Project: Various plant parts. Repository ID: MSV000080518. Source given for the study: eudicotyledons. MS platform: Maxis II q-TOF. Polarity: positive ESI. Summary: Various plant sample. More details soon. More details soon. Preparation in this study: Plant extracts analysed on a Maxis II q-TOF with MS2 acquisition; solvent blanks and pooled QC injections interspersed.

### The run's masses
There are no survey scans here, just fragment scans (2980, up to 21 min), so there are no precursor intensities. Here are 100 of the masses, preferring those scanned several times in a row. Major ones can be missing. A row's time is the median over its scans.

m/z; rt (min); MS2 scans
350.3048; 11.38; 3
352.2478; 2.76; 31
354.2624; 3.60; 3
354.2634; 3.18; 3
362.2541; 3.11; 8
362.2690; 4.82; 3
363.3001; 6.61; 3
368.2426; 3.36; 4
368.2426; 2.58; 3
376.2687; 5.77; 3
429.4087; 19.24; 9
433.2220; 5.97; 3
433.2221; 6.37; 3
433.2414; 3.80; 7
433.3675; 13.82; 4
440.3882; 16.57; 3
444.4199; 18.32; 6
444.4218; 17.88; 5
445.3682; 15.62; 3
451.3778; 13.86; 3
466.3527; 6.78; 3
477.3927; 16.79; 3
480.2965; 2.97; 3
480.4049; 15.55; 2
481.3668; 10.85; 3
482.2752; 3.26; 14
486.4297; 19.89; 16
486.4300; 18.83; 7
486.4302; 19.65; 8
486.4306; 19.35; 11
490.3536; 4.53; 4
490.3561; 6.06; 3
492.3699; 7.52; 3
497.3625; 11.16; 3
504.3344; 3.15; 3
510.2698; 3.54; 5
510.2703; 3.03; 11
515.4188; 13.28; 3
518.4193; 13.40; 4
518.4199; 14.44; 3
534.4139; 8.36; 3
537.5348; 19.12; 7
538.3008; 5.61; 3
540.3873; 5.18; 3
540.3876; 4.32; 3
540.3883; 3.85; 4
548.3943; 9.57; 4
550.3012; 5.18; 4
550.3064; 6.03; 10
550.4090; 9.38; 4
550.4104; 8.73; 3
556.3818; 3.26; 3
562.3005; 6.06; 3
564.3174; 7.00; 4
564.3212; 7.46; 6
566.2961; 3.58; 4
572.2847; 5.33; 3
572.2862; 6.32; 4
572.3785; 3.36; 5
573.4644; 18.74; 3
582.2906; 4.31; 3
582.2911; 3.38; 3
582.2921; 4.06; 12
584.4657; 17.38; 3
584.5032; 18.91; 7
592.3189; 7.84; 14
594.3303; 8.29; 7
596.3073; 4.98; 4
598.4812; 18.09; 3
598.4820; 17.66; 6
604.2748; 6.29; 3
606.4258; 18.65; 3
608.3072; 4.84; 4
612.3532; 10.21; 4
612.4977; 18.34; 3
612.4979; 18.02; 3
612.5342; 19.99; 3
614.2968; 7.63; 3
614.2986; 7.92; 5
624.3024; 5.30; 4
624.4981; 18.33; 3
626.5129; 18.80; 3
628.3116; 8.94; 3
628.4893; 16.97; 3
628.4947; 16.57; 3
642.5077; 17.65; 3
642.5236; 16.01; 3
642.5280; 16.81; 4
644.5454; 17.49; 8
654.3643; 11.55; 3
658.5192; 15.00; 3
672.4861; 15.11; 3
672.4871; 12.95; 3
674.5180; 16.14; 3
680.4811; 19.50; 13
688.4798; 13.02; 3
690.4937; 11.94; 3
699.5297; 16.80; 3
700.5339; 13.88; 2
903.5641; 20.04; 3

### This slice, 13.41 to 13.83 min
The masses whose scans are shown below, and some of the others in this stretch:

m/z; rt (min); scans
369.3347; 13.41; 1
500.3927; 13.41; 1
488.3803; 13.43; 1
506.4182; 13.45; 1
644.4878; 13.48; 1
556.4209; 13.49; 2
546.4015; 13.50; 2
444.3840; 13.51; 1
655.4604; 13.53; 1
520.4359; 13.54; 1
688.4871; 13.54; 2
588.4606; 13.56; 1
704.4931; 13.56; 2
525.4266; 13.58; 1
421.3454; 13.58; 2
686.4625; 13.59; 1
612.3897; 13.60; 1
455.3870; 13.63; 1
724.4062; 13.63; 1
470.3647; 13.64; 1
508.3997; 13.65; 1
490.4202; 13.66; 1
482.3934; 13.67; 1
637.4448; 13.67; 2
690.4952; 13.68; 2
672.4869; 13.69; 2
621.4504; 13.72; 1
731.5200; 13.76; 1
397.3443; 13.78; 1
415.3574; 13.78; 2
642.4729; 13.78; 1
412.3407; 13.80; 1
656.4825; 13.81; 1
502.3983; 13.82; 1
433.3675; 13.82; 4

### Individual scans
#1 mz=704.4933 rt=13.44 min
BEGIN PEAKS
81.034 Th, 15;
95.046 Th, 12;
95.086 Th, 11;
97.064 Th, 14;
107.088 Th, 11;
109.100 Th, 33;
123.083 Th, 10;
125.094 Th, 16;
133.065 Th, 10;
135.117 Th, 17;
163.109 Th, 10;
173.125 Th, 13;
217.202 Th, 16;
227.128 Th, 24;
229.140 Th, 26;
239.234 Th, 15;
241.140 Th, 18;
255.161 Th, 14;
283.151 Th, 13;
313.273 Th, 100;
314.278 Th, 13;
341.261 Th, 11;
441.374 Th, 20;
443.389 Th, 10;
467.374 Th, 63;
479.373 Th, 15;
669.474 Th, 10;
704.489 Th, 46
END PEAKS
Ion formula probably C37H70NO11+. A better scan would help confirm this. Confidence 0.73.
Peak assignments:
- 704.489 precursor
- 479.373 C29H51O5+
- 467.374 C28H51O5+
- 313.273 C19H37O3+
- 239.234 C16H31O+
- 227.128 C12H19O4+
- 133.065 C9H9O+
- 109.100 C8H13+
- 97.064 C6H9O+
- 95.086 C7H11+
- 81.034 C5H5O+

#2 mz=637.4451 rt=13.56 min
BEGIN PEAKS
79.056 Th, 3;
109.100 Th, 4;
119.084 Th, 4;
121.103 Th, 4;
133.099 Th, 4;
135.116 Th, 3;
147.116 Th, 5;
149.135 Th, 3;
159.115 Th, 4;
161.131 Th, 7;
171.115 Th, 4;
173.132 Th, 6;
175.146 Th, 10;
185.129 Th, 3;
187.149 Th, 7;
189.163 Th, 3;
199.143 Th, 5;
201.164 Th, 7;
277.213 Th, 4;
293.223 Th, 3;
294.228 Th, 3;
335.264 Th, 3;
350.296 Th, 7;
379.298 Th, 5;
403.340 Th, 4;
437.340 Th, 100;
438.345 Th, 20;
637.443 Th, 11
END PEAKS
C40H61O6+; most likely C40H60O6 as [M+H]+. No structure assigned. Confidence 0.71.
Peak assignments:
- 637.443 precursor
- 437.340 C30H45O2+
- 379.298 C27H39O+
- 277.213 C18H29O2+
- 201.164 C15H21+
- 187.149 C14H19+
- 175.146 C13H19+
- 173.132 C13H17+
- 159.115 C12H15+
- 147.116 C11H15+
- 119.084 C9H11+

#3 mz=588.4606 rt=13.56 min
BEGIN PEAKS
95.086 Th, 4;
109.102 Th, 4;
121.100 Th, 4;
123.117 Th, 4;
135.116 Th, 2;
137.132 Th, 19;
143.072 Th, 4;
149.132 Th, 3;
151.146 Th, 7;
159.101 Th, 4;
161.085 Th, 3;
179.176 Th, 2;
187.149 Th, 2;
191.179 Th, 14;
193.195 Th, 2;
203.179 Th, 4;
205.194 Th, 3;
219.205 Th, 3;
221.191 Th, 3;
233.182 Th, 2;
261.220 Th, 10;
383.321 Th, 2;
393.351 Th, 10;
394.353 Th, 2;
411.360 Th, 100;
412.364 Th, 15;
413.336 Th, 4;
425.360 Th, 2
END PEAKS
Ion formula probably C36H62NO5+. Confidence 0.61.
Peak assignments:
- 413.336 C28H45O2+
- 411.360 C29H47O+
- 393.351 C29H45+
- 261.220 C18H29O+
- 151.146 C11H19+
- 137.132 C10H17+
- 95.086 C7H11+

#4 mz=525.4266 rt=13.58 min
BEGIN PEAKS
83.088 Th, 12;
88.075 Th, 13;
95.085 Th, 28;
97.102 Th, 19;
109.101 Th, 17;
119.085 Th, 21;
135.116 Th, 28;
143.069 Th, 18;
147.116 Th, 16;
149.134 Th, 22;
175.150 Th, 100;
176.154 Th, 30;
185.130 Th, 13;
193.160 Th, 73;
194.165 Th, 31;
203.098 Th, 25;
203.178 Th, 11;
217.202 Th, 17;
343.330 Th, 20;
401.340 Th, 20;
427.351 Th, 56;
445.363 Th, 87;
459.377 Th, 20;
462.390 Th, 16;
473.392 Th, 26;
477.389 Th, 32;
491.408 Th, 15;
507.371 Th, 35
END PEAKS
Fragments with one fitting formula: 97.102 C7H13+, 88.075 C4H10NO+.

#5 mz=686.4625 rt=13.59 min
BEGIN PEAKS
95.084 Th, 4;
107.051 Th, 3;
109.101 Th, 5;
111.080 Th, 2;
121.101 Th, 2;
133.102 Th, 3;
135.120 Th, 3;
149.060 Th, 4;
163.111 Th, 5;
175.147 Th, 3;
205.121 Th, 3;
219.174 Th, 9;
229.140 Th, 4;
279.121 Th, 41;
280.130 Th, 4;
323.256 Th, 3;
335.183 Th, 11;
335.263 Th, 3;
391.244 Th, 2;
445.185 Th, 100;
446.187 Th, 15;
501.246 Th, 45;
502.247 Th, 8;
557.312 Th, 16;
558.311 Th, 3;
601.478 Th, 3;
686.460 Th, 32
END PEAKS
C40H64NO8+; most likely C40H60O8 as [M+NH4]+. No structure assigned. Confidence 0.73.
Chance of each structure for C40H60O8 [M+NH4]+:
- CC(C)(C)c1cc(CCC(=O)OCC2(COC(=O)CCc3cc(C(C)(C)C)c(O)c(C(C)(C)C)c3)COCOC2)cc(C(C)(C)C)c1O (in silico) 0.17
- other 0.83
Peak assignments:
- 686.460 precursor
- 557.312 C32H45O8+
- 501.246 C28H37O8+
- 445.185 C24H29O8+
- 279.121 C15H19O5+
- 219.174 C15H23O+
- 163.111 C11H15O+
- 149.060 C9H9O2+
- 109.101 C8H13+

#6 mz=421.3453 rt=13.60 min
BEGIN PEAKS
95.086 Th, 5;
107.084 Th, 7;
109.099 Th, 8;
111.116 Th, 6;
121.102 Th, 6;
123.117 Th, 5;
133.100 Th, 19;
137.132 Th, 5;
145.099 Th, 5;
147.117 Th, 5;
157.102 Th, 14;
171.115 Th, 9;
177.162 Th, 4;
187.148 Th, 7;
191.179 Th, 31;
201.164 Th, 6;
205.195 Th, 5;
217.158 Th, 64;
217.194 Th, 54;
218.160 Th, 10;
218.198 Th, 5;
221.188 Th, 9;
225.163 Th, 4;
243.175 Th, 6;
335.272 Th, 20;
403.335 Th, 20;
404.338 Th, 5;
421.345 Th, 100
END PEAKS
Composition C30H45O+; not identified further. Confidence 0.98.
Peak assignments:
- 421.345 precursor
- 403.335 C30H43+ (loss of H2O)
- 335.272 C25H35+ (loss of C5H10O)
- 243.175 C17H23O+
- 225.163 C17H21+
- 221.188 C15H25O+
- 217.194 C16H25+
- 217.158 C15H21O+
- 205.195 C15H25+
- 201.164 C15H21+
- 187.148 C14H19+
- 177.162 C13H21+
- 171.115 C13H15+
- 157.102 C12H13+
- 147.117 C11H15+
- 137.132 C10H17+
- 133.100 C10H13+
- 111.116 C8H15+
- 109.099 C8H13+
- 107.084 C8H11+
- 95.086 C7H11+

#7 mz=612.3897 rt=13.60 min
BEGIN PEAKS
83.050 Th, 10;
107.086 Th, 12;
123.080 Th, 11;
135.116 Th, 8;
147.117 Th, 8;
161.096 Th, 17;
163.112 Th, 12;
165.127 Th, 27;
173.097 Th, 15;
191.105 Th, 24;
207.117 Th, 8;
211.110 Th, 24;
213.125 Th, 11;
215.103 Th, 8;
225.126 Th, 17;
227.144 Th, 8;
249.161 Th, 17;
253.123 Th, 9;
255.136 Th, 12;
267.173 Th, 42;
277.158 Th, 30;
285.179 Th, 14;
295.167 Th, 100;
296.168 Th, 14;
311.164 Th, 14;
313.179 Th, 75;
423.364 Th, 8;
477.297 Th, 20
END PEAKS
Fragments with one fitting formula: 107.086 C8H11+. Ranked ion formulas (unconfirmed): C36H54NO7+, score 0.21.

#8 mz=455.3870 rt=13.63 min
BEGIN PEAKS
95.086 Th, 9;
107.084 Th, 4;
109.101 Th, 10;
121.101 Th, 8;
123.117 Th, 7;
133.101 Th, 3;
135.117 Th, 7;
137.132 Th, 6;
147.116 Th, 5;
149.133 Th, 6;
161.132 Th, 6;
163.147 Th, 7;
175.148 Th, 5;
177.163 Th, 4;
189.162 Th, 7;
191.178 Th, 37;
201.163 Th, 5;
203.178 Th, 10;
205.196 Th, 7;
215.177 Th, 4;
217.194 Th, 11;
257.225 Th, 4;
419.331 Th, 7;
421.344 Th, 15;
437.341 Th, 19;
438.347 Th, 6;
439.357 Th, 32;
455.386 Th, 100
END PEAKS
Ion formula probably C31H51O2+. Confidence 0.58.
Chance of each structure for C31H50O2 [M+H]+:
- COC1CCC2(C)C(CCC3(C)C2CC=C2C4C(C)C(C)CCC4(C=O)CCC23C)C1(C)C 0.07
- CC(=O)C12CCC(C)C(C)C1C1=CCC3C4(C)CCC(O)C(C)(C)C4CCC3(C)C1(C)CC2 0.05
- CC1(C)CCC2(C)CC=C3C(C)(CCC4C3(C)CCC3C(C)(C)C(OC=O)CCC43C)C2C1 0.04
- CC(=O)C12CCC(C)(C)CC1C1=CCC3C4(C)CCC(O)C(C)(C)C4CCC3(C)C1(C)CC2 0.03
- other 0.81
Peak assignments:
- 455.386 precursor
- 439.357 C30H47O2+ (loss of CH4)
- 421.344 C30H45O+
- 257.225 C19H29+
- 217.194 C16H25+
- 215.177 C16H23+
- 205.196 C15H25+
- 201.163 C15H21+
- 177.163 C13H21+
- 175.148 C13H19+
- 147.116 C11H15+
- 137.132 C10H17+
- 133.101 C10H13+
- 109.101 C8H13+
- 107.084 C8H11+
- 95.086 C7H11+

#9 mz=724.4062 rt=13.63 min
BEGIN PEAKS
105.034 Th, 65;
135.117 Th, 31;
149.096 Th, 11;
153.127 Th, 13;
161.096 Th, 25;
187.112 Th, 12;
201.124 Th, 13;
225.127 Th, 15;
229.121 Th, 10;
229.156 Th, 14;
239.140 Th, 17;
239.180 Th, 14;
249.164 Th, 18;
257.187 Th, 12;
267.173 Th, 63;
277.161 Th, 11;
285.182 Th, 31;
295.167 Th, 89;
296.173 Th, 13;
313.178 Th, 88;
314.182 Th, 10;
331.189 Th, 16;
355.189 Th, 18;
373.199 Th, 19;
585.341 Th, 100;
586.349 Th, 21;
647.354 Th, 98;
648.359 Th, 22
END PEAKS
Ranked ion formulas (unconfirmed): C34H63NO13P+, score 0.13; C41H58NO10+, score 0.13.

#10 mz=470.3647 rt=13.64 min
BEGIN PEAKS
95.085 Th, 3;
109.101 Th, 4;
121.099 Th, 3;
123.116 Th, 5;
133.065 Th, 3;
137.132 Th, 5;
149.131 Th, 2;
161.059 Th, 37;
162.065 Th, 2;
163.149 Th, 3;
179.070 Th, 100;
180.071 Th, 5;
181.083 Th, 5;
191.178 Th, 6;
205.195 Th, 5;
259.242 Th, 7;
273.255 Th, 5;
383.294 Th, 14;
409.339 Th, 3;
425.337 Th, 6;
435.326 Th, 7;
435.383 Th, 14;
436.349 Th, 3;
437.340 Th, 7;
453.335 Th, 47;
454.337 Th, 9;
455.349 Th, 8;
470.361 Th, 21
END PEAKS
Ion formula probably C30H48NO3+. Confidence 0.57.
Peak assignments:
- 470.361 precursor
- 453.335 C30H45O3+ (loss of NH3)
- 435.326 C30H43O2+ (loss of H2O + NH3)
- 425.337 C29H45O2+ (loss of CH3NO)
- 383.294 C26H39O2+ (loss of C4H9NO)
- 273.255 C20H33+
- 259.242 C19H31+
- 205.195 C15H25+
- 179.070 C10H11O3+
- 161.059 C10H9O2+
- 137.132 C10H17+
- 109.101 C8H13+

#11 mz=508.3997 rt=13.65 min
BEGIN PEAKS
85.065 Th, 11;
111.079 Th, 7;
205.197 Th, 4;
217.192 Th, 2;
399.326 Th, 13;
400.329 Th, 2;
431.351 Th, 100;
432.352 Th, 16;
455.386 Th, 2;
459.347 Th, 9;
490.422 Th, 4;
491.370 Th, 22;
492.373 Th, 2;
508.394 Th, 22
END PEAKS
Ion formula probably C30H54NO5+. Confidence 0.54.
Peak assignments:
- 508.394 precursor
- 491.370 C30H51O5+ (loss of NH3)
- 459.347 C29H47O4+
- 431.351 C28H47O3+ (loss of C2H7NO2)
- 399.326 C27H43O2+
- 111.079 C7H11O+
- 85.065 C5H9O+

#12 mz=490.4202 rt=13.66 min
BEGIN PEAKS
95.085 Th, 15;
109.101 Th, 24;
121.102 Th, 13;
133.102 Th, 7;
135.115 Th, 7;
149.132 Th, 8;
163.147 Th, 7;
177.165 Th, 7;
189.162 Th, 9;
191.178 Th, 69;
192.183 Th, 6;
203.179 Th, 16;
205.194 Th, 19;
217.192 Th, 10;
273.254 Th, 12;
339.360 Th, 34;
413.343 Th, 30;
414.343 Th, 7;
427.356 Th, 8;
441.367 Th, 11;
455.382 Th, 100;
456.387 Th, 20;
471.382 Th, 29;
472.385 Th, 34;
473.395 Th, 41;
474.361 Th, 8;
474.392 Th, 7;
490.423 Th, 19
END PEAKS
C31H56NO3+; most likely C31H52O3 as [M+NH4]+. No structure assigned. A better scan would help confirm this. Confidence 0.77.
Peak assignments:
- 490.423 precursor
- 473.395 C31H53O3+ (loss of NH3)
- 455.382 C31H51O2+ (loss of H2O + NH3)
- 441.367 C30H49O2+
- 427.356 C29H47O2+
- 413.343 C28H45O2+
- 339.360 C23H47O+
- 273.254 C20H33+
- 205.194 C15H25+
- 177.165 C13H21+
- 133.102 C10H13+
- 109.101 C8H13+
- 95.085 C7H11+

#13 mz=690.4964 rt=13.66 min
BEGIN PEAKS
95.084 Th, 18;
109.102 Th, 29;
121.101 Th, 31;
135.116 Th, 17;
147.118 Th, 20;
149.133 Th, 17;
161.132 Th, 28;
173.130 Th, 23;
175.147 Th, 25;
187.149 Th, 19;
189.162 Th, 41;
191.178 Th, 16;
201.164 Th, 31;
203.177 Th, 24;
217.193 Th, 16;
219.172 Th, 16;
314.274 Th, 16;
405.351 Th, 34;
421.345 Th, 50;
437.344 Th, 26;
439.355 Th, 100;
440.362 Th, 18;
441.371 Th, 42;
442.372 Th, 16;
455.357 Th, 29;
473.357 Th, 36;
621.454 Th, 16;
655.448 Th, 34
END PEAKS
Ion formula probably C40H68NO8+. Confidence 0.56.
Peak assignments:
- 655.448 C40H63O7+ (loss of H2O + NH3)
- 473.357 C30H49O4+
- 441.371 C30H49O2+
- 439.355 C30H47O2+
- 421.345 C30H45O+
- 405.351 C30H45+
- 219.172 C15H23O+
- 217.193 C16H25+
- 201.164 C15H21+
- 187.149 C14H19+
- 175.147 C13H19+
- 173.130 C13H17+
- 147.118 C11H15+
- 109.102 C8H13+
- 95.084 C7H11+

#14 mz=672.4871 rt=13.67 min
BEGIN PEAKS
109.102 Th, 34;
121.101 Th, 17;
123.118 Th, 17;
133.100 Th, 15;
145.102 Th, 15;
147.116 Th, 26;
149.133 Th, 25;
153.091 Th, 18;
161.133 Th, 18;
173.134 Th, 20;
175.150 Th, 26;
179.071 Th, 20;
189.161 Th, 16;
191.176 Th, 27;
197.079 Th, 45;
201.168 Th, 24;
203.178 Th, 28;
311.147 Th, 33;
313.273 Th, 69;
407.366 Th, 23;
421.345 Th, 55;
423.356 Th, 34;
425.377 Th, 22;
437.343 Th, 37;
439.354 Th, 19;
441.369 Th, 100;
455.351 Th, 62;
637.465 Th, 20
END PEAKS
Fragments with one fitting formula: 109.102 C8H13+.

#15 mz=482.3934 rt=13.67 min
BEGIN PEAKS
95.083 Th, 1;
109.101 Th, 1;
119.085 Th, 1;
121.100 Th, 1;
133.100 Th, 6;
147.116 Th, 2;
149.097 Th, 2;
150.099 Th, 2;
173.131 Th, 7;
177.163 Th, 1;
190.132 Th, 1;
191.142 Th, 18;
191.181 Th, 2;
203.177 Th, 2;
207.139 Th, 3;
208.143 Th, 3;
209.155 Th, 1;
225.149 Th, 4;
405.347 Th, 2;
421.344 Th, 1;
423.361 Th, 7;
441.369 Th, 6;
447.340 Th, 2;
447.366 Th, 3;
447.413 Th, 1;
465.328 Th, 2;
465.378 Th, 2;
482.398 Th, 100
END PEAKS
Ion formula probably C32H52NO2+. Another ion of the same compound would help confirm this. Confidence 0.59.
Peak assignments:
- 482.398 precursor
- 447.366 C32H47O+ (loss of H2O + NH3)
- 441.369 C30H49O2+ (loss of C2H3N)
- 423.361 C30H47O+ (loss of C2H5NO)
- 421.344 C30H45O+ (loss of C2H7NO)
- 405.347 C30H45+ (loss of C2H7NO2)
- 209.155 C13H21O2+
- 207.139 C13H19O2+
- 191.142 C13H19O+
- 177.163 C13H21+
- 173.131 C13H17+
- 149.097 C10H13O+
- 147.116 C11H15+
- 133.100 C10H13+
- 119.085 C9H11+
- 109.101 C8H13+

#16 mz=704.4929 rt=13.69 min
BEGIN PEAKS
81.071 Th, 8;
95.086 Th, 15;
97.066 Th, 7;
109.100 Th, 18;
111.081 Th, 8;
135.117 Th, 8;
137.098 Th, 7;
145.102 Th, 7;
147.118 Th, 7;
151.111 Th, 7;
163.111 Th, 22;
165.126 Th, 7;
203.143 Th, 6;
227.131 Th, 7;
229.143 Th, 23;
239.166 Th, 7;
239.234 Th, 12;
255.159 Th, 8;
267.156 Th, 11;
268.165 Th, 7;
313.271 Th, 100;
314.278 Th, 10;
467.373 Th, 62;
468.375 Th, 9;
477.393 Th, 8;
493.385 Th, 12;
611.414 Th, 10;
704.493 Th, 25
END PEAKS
Ion formula probably C37H70NO11+. Confidence 0.77.
Peak assignments:
- 704.493 precursor
- 611.414 C34H59O9+
- 493.385 C30H53O5+
- 477.393 C30H53O4+
- 467.373 C28H51O5+
- 313.271 C19H37O3+
- 267.156 C15H23O4+
- 255.159 C14H23O4+
- 239.234 C16H31O+
- 239.166 C14H23O3+
- 229.143 C12H21O4+
- 203.143 C14H19O+
- 165.126 C11H17O+
- 163.111 C11H15O+
- 151.111 C10H15O+
- 147.118 C11H15+
- 145.102 C11H13+
- 137.098 C9H13O+
- 111.081 C7H11O+
- 109.100 C8H13+
- 97.066 C6H9O+
- 95.086 C7H11+
- 81.071 C6H9+

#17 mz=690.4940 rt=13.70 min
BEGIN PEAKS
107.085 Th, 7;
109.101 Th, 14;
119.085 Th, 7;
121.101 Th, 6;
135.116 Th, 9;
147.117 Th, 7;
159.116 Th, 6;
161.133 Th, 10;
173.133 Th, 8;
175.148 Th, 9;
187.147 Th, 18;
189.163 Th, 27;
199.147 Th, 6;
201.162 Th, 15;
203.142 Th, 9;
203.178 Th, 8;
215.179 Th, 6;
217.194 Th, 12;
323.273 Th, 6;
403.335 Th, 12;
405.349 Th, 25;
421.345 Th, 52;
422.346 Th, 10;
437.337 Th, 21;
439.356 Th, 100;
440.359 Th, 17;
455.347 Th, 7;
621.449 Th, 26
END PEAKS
Ion formula probably C40H68NO8+. Confidence 0.56.
Peak assignments:
- 455.347 C30H47O3+
- 439.356 C30H47O2+
- 437.337 C30H45O2+
- 421.345 C30H45O+
- 405.349 C30H45+
- 323.273 C24H35+
- 217.194 C16H25+
- 215.179 C16H23+
- 203.142 C14H19O+
- 201.162 C15H21+
- 199.147 C15H19+
- 187.147 C14H19+
- 175.148 C13H19+
- 173.133 C13H17+
- 159.116 C12H15+
- 147.117 C11H15+
- 119.085 C9H11+
- 109.101 C8H13+
- 107.085 C8H11+

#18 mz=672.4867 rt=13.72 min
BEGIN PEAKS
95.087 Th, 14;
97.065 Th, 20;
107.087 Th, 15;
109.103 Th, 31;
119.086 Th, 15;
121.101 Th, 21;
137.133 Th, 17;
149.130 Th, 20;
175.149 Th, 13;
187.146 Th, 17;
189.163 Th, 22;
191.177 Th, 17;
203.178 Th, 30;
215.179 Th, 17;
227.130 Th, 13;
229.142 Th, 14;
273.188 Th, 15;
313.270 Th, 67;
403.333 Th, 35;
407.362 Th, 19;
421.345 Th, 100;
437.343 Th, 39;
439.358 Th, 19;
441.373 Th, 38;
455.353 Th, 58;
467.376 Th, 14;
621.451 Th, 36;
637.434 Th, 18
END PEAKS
Fragments with one fitting formula: 137.133 C10H17+, 109.103 C8H13+, 107.087 C8H11+, 95.087 C7H11+. Ranked ion formulas (unconfirmed): C40H66NO7+, score 0.32.

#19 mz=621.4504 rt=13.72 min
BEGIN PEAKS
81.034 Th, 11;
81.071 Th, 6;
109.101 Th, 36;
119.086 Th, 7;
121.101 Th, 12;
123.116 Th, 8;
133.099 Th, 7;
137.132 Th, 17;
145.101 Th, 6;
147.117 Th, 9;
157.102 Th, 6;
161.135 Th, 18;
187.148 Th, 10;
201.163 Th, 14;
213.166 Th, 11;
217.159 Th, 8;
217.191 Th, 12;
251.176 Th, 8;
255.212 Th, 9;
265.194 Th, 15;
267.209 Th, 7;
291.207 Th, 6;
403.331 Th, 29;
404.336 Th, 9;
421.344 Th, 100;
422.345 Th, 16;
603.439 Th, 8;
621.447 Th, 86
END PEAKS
Fragments with one fitting formula: 81.071 C6H9+. Ranked ion formulas (unconfirmed): C32H65N2O7S+, score 0.15.

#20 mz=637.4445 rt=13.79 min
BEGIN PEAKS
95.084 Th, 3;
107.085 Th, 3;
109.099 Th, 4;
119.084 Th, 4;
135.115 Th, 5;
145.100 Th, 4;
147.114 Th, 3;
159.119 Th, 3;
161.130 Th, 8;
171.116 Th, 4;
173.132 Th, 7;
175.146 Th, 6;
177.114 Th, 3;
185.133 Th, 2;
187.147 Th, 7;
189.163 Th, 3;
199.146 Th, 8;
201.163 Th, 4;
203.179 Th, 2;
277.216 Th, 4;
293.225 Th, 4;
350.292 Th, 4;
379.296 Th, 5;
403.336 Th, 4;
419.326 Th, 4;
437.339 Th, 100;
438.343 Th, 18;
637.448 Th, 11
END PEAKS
C40H61O6+; most likely C40H60O6 as [M+H]+. No structure assigned. Confidence 0.71.
Peak assignments:
- 637.448 precursor
- 437.339 C30H45O2+
- 379.296 C27H39O+
- 199.146 C15H19+
- 187.147 C14H19+
- 175.146 C13H19+
- 173.132 C13H17+
- 119.084 C9H11+

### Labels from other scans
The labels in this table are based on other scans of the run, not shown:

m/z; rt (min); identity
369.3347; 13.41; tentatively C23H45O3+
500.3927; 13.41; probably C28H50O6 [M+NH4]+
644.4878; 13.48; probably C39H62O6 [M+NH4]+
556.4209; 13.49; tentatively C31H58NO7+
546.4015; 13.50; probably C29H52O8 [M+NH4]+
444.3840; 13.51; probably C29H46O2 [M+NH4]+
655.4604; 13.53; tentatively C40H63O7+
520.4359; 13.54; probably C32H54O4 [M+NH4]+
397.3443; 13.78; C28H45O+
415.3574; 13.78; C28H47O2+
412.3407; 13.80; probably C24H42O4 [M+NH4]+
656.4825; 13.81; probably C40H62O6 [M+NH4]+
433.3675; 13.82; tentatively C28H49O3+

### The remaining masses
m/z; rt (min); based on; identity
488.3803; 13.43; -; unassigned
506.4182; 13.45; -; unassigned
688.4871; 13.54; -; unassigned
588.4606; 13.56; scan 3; tentatively C36H62NO5+
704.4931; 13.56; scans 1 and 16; tentatively C37H70NO11+
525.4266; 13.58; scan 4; unassigned
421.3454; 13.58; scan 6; C30H45O+
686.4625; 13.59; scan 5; probably C40H60O8 [M+NH4]+
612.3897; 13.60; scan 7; unassigned
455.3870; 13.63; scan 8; tentatively C31H51O2+
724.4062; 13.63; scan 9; unassigned
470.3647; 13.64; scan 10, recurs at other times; tentatively C30H48NO3+ (perhaps background, or a peak's tail)
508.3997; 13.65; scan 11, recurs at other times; tentatively C30H54NO5+ (perhaps background, or a peak's tail)
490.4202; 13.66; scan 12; probably C31H52O3 [M+NH4]+
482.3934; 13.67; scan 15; tentatively C32H52NO2+
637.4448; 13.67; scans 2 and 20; probably C40H60O6 [M+H]+
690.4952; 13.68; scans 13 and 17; tentatively C40H68NO8+
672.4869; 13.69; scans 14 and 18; unassigned
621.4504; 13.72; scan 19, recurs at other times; unassigned (perhaps background, or a peak's tail)
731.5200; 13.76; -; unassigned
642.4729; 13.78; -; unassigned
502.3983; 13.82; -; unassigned